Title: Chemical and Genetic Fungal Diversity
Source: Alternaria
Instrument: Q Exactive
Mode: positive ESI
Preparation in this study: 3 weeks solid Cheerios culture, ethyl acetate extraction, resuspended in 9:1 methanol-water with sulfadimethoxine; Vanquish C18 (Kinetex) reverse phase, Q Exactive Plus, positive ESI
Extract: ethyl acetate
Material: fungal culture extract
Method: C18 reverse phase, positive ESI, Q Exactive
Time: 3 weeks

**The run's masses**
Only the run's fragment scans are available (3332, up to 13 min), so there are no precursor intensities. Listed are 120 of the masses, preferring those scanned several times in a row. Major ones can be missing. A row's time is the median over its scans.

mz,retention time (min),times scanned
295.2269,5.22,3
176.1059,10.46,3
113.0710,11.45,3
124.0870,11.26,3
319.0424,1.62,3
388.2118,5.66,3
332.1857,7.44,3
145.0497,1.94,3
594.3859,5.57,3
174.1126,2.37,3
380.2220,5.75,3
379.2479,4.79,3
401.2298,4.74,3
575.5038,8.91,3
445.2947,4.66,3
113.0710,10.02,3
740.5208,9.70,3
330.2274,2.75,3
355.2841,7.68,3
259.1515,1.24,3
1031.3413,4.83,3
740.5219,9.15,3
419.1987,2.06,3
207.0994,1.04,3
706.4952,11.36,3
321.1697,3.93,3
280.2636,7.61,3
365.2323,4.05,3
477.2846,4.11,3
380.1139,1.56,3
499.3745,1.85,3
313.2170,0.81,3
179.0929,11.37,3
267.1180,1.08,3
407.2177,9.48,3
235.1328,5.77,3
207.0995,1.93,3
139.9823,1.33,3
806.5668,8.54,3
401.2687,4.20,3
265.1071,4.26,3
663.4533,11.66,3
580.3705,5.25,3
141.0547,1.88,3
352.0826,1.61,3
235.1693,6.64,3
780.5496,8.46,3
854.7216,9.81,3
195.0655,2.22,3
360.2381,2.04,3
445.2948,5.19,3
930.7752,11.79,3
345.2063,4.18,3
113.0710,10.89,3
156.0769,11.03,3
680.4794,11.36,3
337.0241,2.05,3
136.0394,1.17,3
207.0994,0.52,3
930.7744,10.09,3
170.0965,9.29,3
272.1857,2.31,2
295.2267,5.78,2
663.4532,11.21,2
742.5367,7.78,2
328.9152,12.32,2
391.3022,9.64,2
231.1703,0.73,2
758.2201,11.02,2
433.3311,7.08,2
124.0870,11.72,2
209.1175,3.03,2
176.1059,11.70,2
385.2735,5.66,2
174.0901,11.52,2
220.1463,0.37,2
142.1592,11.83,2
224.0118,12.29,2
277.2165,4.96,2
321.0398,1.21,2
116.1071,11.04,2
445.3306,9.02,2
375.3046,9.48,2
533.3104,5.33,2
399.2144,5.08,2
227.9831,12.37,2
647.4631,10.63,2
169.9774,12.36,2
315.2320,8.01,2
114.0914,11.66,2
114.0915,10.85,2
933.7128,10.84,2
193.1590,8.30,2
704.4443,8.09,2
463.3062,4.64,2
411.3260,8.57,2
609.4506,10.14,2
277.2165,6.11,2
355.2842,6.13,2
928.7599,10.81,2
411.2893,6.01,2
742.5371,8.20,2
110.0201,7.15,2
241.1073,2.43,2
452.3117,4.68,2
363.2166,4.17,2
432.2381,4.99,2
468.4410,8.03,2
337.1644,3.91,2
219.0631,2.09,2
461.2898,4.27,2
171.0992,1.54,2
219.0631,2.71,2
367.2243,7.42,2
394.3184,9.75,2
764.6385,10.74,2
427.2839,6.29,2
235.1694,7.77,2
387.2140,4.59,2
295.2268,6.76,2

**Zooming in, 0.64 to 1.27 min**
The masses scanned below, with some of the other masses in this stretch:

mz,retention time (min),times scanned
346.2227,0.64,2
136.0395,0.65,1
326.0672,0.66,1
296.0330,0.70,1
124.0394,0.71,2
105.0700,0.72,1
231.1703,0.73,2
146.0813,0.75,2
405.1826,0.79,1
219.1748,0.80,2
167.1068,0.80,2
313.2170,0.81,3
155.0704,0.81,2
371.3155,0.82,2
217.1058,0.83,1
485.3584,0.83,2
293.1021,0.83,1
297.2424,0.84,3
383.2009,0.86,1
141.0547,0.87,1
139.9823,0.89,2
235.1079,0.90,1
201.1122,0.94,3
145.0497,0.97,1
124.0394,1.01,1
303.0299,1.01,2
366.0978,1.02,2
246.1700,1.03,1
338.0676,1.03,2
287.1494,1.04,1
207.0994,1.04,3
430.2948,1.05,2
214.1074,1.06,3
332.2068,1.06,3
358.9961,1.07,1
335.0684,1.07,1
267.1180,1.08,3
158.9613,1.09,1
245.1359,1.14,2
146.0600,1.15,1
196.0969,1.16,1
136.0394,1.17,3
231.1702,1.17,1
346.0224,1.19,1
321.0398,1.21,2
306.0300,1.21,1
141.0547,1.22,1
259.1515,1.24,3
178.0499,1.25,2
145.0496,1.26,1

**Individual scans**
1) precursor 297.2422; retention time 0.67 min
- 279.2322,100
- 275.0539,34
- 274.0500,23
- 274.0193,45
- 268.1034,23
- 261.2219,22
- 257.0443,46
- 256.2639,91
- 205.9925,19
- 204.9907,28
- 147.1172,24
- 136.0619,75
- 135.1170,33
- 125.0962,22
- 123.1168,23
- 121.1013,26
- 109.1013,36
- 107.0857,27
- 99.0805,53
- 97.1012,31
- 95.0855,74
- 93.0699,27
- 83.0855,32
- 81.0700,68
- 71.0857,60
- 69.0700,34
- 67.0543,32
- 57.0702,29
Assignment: Composition C18H33O3+; not identified further.
Peak assignments:
57.0702 C4H9+
67.0543 C5H7+
69.0700 C5H9+
71.0857 C5H11+
81.0700 C6H9+
83.0855 C6H11+
93.0699 C7H9+
95.0855 C7H11+
97.1012 C7H13+
99.0805 C6H11O+
107.0857 C8H11+
109.1013 C8H13+
123.1168 C9H15+
125.0962 C8H13O+
135.1170 C10H15+
147.1172 C11H15+
261.2219 C18H29O+ loss of 2 H2O
279.2322 C18H31O2+ loss of H2O

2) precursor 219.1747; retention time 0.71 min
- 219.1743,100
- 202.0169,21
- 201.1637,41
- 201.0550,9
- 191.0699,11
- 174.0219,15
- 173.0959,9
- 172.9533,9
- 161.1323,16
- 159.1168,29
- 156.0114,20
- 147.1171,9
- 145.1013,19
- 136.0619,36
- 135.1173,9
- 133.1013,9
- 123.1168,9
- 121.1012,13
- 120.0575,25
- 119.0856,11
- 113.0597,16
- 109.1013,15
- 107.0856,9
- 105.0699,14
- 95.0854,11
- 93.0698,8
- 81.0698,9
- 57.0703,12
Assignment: Composition C15H23O+; not identified further.
Peak assignments:
57.0703 C4H9+
81.0698 C6H9+
93.0698 C7H9+
95.0854 C7H11+
105.0699 C8H9+
107.0856 C8H11+
109.1013 C8H13+
119.0856 C9H11+
120.0575 C8H8O+•
123.1168 C9H15+ loss of C6H8O
133.1013 C10H13+ loss of C5H10O
135.1173 C10H15+ loss of C5H8O
145.1013 C11H13+ loss of C4H10O
147.1171 C11H15+ loss of C4H8O
159.1168 C12H15+ loss of C3H8O
161.1323 C12H17+ loss of C3H6O
201.1637 C15H21+ loss of H2O
219.1743 precursor

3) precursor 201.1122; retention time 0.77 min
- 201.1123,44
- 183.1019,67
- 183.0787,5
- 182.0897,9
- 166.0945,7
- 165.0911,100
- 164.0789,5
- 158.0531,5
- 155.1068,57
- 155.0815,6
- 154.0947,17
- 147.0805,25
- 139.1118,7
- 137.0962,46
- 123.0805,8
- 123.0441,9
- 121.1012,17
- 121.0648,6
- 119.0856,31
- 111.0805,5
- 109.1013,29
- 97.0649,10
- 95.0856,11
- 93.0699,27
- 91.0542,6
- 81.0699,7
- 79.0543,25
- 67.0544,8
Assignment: Composition C10H17O4+; not identified further.
Peak assignments:
67.0544 C5H7+
79.0543 C6H7+
81.0699 C6H9+
91.0542 C7H7+
93.0699 C7H9+
95.0856 C7H11+
97.0649 C6H9O+
109.1013 C8H13+ loss of C2H4O4
111.0805 C7H11O+ loss of C3H6O3
119.0856 C9H11+
121.0648 C8H9O+
123.0441 C7H7O2+
123.0805 C8H11O+ loss of C2H6O3
137.0962 C9H13O+ loss of CH2O2 + H2O
139.1118 C9H15O+ loss of CH2O3
147.0805 C10H11O+ loss of 3 H2O
155.1068 C9H15O2+ loss of CH2O2
165.0911 C10H13O2+ loss of 2 H2O
183.1019 C10H15O3+ loss of H2O
201.1123 precursor

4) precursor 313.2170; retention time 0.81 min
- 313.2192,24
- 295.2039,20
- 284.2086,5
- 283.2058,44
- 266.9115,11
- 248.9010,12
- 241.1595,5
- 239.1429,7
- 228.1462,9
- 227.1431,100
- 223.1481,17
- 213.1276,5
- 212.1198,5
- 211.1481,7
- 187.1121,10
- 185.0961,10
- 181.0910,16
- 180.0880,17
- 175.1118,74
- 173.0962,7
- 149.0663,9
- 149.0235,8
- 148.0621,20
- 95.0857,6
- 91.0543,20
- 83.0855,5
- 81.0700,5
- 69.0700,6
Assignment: Composition C21H29O2+; not identified further.
Peak assignments:
69.0700 C5H9+
81.0700 C6H9+
83.0855 C6H11+
91.0543 C7H7+
95.0857 C7H11+
173.0962 C12H13O+
175.1118 C12H15O+
185.0961 C13H13O+
187.1121 C13H15O+
211.1481 C16H19+
213.1276 C15H17O+
223.1481 C17H19+ loss of C4H10O2
227.1431 C16H19O+ loss of C5H10O
239.1429 C17H19O+ loss of C4H10O
241.1595 C17H21O+ loss of C4H8O
283.2058 C20H27O+ loss of CH2O
313.2192 precursor

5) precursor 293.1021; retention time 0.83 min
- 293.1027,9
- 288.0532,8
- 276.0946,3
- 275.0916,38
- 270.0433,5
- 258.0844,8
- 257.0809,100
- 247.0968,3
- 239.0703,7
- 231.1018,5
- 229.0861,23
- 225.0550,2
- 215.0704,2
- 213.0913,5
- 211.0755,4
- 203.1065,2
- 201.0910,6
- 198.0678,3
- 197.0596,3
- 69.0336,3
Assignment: C15H16O6, seen as [M+H]+. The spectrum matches Altenuene, COc1cc(O)c2c(c1)C1=CC(O)C(O)CC1(C)OC2=O (MSI level 2).
Peak assignments:
69.0336 C4H5O+
203.1065 C13H15O2+ loss of C2H2O4
213.0913 C14H13O2+ loss of CH4O4
229.0861 C14H13O3+ loss of CH2O2 + H2O
231.1018 C14H15O3+ loss of CH2O3
239.0703 C15H11O3+ loss of 3 H2O
247.0968 C14H15O4+ loss of CH2O2
257.0809 C15H13O4+ loss of 2 H2O
275.0916 C15H15O5+ loss of H2O
293.1027 precursor

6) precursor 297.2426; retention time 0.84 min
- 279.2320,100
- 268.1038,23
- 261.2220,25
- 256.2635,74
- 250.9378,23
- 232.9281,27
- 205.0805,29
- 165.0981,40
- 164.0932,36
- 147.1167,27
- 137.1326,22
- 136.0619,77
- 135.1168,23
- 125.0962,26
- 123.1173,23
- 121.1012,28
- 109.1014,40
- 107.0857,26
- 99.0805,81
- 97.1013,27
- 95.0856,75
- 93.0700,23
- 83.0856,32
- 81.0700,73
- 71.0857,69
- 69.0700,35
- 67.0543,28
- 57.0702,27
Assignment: Composition C18H33O3+; not identified further.
Peak assignments:
57.0702 C4H9+
67.0543 C5H7+
69.0700 C5H9+
71.0857 C5H11+
81.0700 C6H9+
83.0856 C6H11+
93.0700 C7H9+
95.0856 C7H11+
97.1013 C7H13+
99.0805 C6H11O+
107.0857 C8H11+
109.1014 C8H13+
123.1173 C9H15+
125.0962 C8H13O+
135.1168 C10H15+
137.1326 C10H17+
147.1167 C11H15+
261.2220 C18H29O+ loss of 2 H2O
279.2320 C18H31O2+ loss of H2O

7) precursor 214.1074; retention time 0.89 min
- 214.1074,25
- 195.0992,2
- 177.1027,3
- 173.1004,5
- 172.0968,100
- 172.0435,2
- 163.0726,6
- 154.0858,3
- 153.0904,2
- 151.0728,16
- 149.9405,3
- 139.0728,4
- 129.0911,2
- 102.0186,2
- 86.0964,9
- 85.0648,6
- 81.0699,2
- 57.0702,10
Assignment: Composition C10H16NO4+; not identified further.
Peak assignments:
57.0702 C4H9+
85.0648 C5H9O+
86.0964 C5H12N+
172.0968 C8H14NO3+ loss of C2H2O
214.1074 precursor

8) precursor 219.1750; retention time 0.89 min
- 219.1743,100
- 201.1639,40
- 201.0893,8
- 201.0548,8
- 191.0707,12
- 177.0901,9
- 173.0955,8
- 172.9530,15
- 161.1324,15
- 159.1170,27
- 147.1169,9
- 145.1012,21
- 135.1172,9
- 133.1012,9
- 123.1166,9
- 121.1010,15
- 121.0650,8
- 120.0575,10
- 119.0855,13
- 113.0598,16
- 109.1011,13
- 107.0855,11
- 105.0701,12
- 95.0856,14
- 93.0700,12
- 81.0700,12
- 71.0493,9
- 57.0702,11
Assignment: Composition C15H23O+; not identified further.
Peak assignments:
57.0702 C4H9+
71.0493 C4H7O+
81.0700 C6H9+
93.0700 C7H9+
95.0856 C7H11+
105.0701 C8H9+
107.0855 C8H11+
109.1011 C8H13+
119.0855 C9H11+
120.0575 C8H8O+•
121.0650 C8H9O+ loss of C7H14
123.1166 C9H15+ loss of C6H8O
133.1012 C10H13+ loss of C5H10O
135.1172 C10H15+ loss of C5H8O
145.1012 C11H13+ loss of C4H10O
147.1169 C11H15+ loss of C4H8O
159.1170 C12H15+ loss of C3H8O
161.1324 C12H17+ loss of C3H6O
201.1639 C15H21+ loss of H2O
219.1743 precursor

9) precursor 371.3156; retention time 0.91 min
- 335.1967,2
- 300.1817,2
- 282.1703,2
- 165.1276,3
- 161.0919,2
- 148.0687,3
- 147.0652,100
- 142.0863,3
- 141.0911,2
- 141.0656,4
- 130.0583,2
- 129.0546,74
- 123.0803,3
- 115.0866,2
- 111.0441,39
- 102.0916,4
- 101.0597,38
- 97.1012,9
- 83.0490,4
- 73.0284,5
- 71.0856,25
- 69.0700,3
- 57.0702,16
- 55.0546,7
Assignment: Formula C22H42O4, ion [M+H]+. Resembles Di(2-ethylhexyl) adipate (C(C)C(CCCC)COC(=O)CCCCC(=O)OCC(CC)CCCC) but not peak for peak; possibly an isomer.
Peak assignments:
55.0546 C4H7+
57.0702 C4H9+
69.0700 C5H9+
71.0856 C5H11+
101.0597 C5H9O2+
111.0441 C6H7O2+
129.0546 C6H9O3+
147.0652 C6H11O4+

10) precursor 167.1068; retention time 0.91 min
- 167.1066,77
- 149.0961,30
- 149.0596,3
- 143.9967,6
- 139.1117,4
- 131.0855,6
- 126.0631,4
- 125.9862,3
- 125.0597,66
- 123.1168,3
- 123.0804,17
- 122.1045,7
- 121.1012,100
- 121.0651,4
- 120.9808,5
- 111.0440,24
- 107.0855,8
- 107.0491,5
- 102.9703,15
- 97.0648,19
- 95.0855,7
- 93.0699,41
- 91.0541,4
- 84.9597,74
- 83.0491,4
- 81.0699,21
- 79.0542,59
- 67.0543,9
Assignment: Composition C10H15O2+; not identified further.
Peak assignments:
67.0543 C5H7+
79.0542 C6H7+ loss of C4H8O2
81.0699 C6H9+ loss of C4H6O2
91.0541 C7H7+ loss of C3H8O2
93.0699 C7H9+ loss of C3H6O2
95.0855 C7H11+ loss of C3H4O2
97.0648 C6H9O+ loss of C4H6O
107.0491 C7H7O+ loss of C3H8O
107.0855 C8H11+ loss of C2H4O2
111.0440 C6H7O2+ loss of C4H8
121.0651 C8H9O+ loss of C2H6O
123.0804 C8H11O+ loss of C2H4O
125.0597 C7H9O2+ loss of C3H6
131.0855 C10H11+ loss of 2 H2O
139.1117 C9H15O+ loss of CO
149.0961 C10H13O+ loss of H2O
167.1066 precursor

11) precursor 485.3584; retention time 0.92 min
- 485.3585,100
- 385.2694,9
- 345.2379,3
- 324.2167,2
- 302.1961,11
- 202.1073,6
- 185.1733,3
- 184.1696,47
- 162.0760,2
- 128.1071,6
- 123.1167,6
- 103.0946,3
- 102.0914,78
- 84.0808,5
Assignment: Likely formula C26H48N2O6 ([M+H]+, ion C26H49N2O6+).
Possible structures for C26H48N2O6 [M+H]+ (probability):
CC1(C)CC(OC(=O)CCC(=O)OC2CC(C)(C)N(CCO)C(C)(C)C2)CC(C)(C)N1CCO (0.49)
CCON1C(C)(C)CC(OC(=O)CCC(=O)OC2CC(C)(C)N(OCC)C(C)(C)C2)CC1(C)C (0.05)
none of these (0.46)
Peak assignments:
84.0808 C5H10N+
102.0914 C5H12NO+
123.1167 C9H15+
128.1071 C7H14NO+
184.1696 C11H22NO+
202.1073 C9H16NO4+
302.1961 C15H28NO5+
385.2694 C20H37N2O5+
485.3585 precursor

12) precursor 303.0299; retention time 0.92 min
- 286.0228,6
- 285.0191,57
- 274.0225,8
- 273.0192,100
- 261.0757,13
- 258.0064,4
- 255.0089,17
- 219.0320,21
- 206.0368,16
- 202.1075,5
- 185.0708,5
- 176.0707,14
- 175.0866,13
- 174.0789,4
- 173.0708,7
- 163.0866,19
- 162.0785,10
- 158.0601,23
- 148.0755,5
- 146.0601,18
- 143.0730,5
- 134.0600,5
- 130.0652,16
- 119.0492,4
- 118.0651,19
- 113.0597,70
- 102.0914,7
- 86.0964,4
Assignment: Likely formula C12H12Cl2N2O3 ([M+H]+, ion C12H13Cl2N2O3+).
Peak assignments:
113.0597 C6H9O2+
118.0651 C8H8N+
130.0652 C9H8N+
134.0600 C8H8NO+
146.0601 C9H8NO+
148.0755 C9H10NO+
158.0601 C10H8NO+
162.0785 C9H10N2O+•
163.0866 C9H11N2O+
173.0708 C10H9N2O+
175.0866 C10H11N2O+
176.0707 C10H10NO2+
185.0708 C11H9N2O+
206.0368 C11H9ClNO+ loss of CH4ClNO2
219.0320 C11H8ClN2O+
255.0089 C11H9Cl2N2O+ loss of CH4O2
273.0192 C11H11Cl2N2O2+ loss of CH2O
285.0191 C12H11Cl2N2O2+ loss of H2O

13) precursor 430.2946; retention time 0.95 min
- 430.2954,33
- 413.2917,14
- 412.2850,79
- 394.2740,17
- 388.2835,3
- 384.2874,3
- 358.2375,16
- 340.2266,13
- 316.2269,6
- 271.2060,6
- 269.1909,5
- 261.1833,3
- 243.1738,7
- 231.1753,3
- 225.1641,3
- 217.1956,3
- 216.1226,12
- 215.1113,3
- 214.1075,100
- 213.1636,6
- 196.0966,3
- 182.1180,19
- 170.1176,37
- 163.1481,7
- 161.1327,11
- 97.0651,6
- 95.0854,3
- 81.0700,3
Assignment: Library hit: CCC(C)c1c(O)c(C(=O)C2C3C(C)CC(C)CC3C=CC2C2(C)OC2C)c(O)n1C; C26H39NO4; [M+H]+.
Peak assignments:
81.0700 C6H9+
95.0854 C7H11+
97.0651 C6H9O+
161.1327 C12H17+
163.1481 C12H19+
170.1176 C9H16NO2+ from *c1c(O)c(C(C)CC)n(C)c1O
182.1180 C10H16NO2+
196.0966 C10H14NO3+ from *C(=O)c1c(O)c(C(C)CC)n(C)c1O
213.1636 C16H21+
214.1075 C10H16NO4+
217.1956 C16H25+
225.1641 C17H21+
231.1753 C16H23O+
243.1738 C17H23O+
316.2269 C20H30NO2+
340.2266 C22H30NO2+ loss of C4H10O2
358.2375 C22H32NO3+ from *C1C=CC2CC(C)CC(C)C2C1C(=O)c1c(O)c(C(C)CC)n(C)c1O
388.2835 C24H38NO3+ loss of C2H2O
394.2740 C26H36NO2+ loss of 2 H2O
412.2850 C26H38NO3+ loss of H2O
430.2954 precursor

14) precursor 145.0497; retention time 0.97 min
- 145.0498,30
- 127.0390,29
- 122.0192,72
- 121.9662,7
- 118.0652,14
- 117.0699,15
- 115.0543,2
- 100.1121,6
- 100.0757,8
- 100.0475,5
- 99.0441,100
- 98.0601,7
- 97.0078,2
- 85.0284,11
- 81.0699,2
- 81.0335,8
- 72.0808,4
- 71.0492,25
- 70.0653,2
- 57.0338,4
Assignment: Composition C6H9O4+; not identified further.
Peak assignments:
71.0492 C4H7O+ loss of C2H2O3
81.0335 C5H5O+ loss of CH2O2 + H2O
85.0284 C4H5O2+ loss of C2H4O2
99.0441 C5H7O2+ loss of CH2O2
127.0390 C6H7O3+ loss of H2O
145.0498 precursor

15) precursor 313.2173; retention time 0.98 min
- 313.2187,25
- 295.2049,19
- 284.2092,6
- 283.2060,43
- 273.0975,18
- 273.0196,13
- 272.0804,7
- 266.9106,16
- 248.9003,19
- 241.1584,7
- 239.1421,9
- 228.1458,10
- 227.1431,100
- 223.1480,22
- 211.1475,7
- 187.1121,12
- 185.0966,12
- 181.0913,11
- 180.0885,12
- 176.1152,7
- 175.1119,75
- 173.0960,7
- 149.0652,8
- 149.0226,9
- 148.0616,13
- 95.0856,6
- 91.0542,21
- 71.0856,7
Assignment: Composition C21H29O2+; not identified further.
Peak assignments:
71.0856 C5H11+
91.0542 C7H7+
95.0856 C7H11+
173.0960 C12H13O+
175.1119 C12H15O+
185.0966 C13H13O+
187.1121 C13H15O+
211.1475 C16H19+
223.1480 C17H19+ loss of C4H10O2
227.1431 C16H19O+ loss of C5H10O
241.1584 C17H21O+ loss of C4H8O
283.2060 C20H27O+ loss of CH2O
295.2049 C21H27O+ loss of H2O
313.2187 precursor

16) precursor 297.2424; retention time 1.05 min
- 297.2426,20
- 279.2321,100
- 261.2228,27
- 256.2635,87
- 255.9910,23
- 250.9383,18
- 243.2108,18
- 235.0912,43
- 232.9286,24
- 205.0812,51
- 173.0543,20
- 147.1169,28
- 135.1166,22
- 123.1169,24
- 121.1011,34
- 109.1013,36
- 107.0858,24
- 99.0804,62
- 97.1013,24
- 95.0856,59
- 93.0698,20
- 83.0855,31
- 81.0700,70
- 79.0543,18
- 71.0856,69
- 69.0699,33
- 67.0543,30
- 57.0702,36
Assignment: Composition C18H33O3+; not identified further.
Peak assignments:
57.0702 C4H9+
67.0543 C5H7+
69.0699 C5H9+
71.0856 C5H11+
79.0543 C6H7+
81.0700 C6H9+
83.0855 C6H11+
93.0698 C7H9+
95.0856 C7H11+
97.1013 C7H13+
99.0804 C6H11O+
107.0858 C8H11+
109.1013 C8H13+
123.1169 C9H15+
135.1166 C10H15+
147.1169 C11H15+
243.2108 C18H27+ loss of 3 H2O
279.2321 C18H31O2+ loss of H2O
297.2426 precursor

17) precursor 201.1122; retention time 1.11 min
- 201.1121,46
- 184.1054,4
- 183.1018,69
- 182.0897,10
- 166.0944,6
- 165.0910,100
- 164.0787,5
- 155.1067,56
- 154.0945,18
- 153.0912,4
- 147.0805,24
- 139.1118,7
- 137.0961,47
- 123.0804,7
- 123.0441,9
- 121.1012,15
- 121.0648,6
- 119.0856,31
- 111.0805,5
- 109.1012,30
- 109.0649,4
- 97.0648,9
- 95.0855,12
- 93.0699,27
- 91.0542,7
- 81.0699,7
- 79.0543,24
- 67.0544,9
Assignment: Composition C10H17O4+; not identified further.
Peak assignments:
67.0544 C5H7+
79.0543 C6H7+
81.0699 C6H9+
91.0542 C7H7+
93.0699 C7H9+
95.0855 C7H11+
97.0648 C6H9O+
109.0649 C7H9O+ loss of C3H8O3
109.1012 C8H13+ loss of C2H4O4
111.0805 C7H11O+ loss of C3H6O3
119.0856 C9H11+
121.0648 C8H9O+
123.0441 C7H7O2+
123.0804 C8H11O+ loss of C2H6O3
137.0961 C9H13O+ loss of CH2O2 + H2O
139.1118 C9H15O+ loss of CH2O3
147.0805 C10H11O+ loss of 3 H2O
153.0912 C9H13O2+ loss of CH4O2
155.1067 C9H15O2+ loss of CH2O2
165.0910 C10H13O2+ loss of 2 H2O
183.1018 C10H15O3+ loss of H2O
201.1121 precursor

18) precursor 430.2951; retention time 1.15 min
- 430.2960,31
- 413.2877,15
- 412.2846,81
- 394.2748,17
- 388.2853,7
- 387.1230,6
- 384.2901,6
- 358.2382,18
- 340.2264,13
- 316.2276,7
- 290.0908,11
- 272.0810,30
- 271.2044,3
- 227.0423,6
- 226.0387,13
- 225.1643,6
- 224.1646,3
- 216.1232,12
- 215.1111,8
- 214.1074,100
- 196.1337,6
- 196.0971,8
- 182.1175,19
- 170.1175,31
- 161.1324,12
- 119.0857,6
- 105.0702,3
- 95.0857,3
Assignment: Level 3: C26H39NO4 | [M+H]+ | CCC(C)c1c(O)c(C(=O)C2C3C(C)CC(C)CC3C=CC2C2(C)OC2C)c(O)n1C or isomer.
Peak assignments:
95.0857 C7H11+
105.0702 C8H9+
119.0857 C9H11+
161.1324 C12H17+
170.1175 C9H16NO2+
182.1175 C10H16NO2+
196.0971 C10H14NO3+
196.1337 C11H18NO2+
214.1074 C10H16NO4+
224.1646 C13H22NO2+
225.1643 C17H21+
316.2276 C20H30NO2+
340.2264 C22H30NO2+ loss of C4H10O2
358.2382 C22H32NO3+ loss of C4H8O
384.2901 C25H38NO2+ loss of CH2O2
388.2853 C24H38NO3+ loss of C2H2O
394.2748 C26H36NO2+ loss of 2 H2O
412.2846 C26H38NO3+ loss of H2O
430.2960 precursor

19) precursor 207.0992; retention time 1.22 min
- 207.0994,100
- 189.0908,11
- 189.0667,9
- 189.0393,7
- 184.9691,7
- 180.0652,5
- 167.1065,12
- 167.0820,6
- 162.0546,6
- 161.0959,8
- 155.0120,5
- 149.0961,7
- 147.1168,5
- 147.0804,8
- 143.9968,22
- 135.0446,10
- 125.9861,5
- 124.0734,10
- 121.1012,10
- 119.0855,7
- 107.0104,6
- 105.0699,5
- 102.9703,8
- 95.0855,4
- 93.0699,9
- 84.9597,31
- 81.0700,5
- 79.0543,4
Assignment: Low-mass fragments fit 167.0820 C8H11N2O2+, 95.0855 C7H11+, 93.0699 C7H9+, 81.0700 C6H9+, 79.0543 C6H7+.

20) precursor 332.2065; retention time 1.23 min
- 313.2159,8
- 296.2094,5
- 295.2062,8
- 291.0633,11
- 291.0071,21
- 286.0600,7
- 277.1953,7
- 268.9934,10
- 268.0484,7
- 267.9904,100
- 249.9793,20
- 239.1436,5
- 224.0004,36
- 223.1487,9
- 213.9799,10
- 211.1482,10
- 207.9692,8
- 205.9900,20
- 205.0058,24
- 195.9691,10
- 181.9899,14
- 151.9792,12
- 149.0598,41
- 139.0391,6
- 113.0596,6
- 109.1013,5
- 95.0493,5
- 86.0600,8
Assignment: Ion formula probably C16H30NO6+. This scan alone may not settle the call. Some main peaks are unassigned, so the spectrum may be mixed.

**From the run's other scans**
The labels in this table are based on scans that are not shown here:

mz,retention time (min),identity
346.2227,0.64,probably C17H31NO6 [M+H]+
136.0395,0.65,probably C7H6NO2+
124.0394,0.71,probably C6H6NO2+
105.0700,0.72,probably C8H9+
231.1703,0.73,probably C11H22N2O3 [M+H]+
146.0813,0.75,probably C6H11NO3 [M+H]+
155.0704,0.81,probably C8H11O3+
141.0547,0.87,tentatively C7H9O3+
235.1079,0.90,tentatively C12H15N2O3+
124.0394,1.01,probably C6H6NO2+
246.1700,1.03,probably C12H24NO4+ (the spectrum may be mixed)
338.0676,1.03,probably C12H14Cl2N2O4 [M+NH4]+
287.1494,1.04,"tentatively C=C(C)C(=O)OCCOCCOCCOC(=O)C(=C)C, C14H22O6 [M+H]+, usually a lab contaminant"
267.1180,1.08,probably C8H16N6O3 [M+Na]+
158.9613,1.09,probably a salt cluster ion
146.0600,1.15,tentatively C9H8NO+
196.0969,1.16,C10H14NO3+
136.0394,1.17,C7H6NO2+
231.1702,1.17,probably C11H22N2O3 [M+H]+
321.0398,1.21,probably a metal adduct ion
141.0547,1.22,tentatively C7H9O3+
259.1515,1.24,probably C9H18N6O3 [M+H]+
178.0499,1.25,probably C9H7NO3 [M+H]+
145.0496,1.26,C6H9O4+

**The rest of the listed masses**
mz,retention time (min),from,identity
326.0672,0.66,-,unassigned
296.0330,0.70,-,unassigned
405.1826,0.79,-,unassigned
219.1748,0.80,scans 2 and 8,C15H23O+
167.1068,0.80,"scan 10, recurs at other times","C10H15O2+ (perhaps background, or a peak's tail)"
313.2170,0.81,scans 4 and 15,C21H29O2+
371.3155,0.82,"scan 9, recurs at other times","tentatively Di(2-ethylhexyl) adipate or an isomer, C22H42O4 [M+H]+, usually a lab contaminant (perhaps background, or a peak's tail)"
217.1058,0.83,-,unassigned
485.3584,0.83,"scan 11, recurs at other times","probably C26H48N2O6 [M+H]+ (perhaps background, or a peak's tail)"
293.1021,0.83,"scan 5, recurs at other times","putatively Altenuene, C15H16O6 [M+H]+ (perhaps background, or a peak's tail)"
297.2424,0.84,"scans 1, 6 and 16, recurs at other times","C18H33O3+ (perhaps background, or a peak's tail)"
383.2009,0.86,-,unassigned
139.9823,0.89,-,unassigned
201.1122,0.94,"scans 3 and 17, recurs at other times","C10H17O4+ (perhaps background, or a peak's tail)"
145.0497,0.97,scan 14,C6H9O4+
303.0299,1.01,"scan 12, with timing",probably [M+H-H2O]+ of the molecule that gives 338.0676 (C12H14Cl2N2O4)
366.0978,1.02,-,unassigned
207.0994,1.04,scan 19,unassigned
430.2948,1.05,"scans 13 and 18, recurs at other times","putatively CCC(C)c1c(O)c(C(=O)C2C3C(C)CC(C)CC3C=CC2C2(C)OC2C)c(O)n1C, C26H39NO4 [M+H]+ (perhaps background, or a peak's tail)"
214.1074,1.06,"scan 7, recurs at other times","C10H16NO4+ (perhaps background, or a peak's tail)"
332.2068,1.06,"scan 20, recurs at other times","tentatively C16H30NO6+ (the spectrum may be mixed) (perhaps background, or a peak's tail)"
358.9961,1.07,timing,probably [M+K]+ of the molecule that gives 338.0676 (C12H14Cl2N2O4)
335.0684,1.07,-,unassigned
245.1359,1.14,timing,probably [M+H]+ of the molecule that gives 267.1180 (C8H16N6O3)
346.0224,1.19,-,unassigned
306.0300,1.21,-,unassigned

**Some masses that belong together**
- At 1.03 min, 3 masses probably come from one molecule, C12H14Cl2N2O4: 338.0676 [M+NH4]+, 358.9961 [M+K]+ and 303.0299 [M+H-H2O]+.
- At 1.08 min, 2 masses probably come from one molecule, C8H16N6O3: 267.1180 [M+Na]+ and 245.1359 [M+H]+.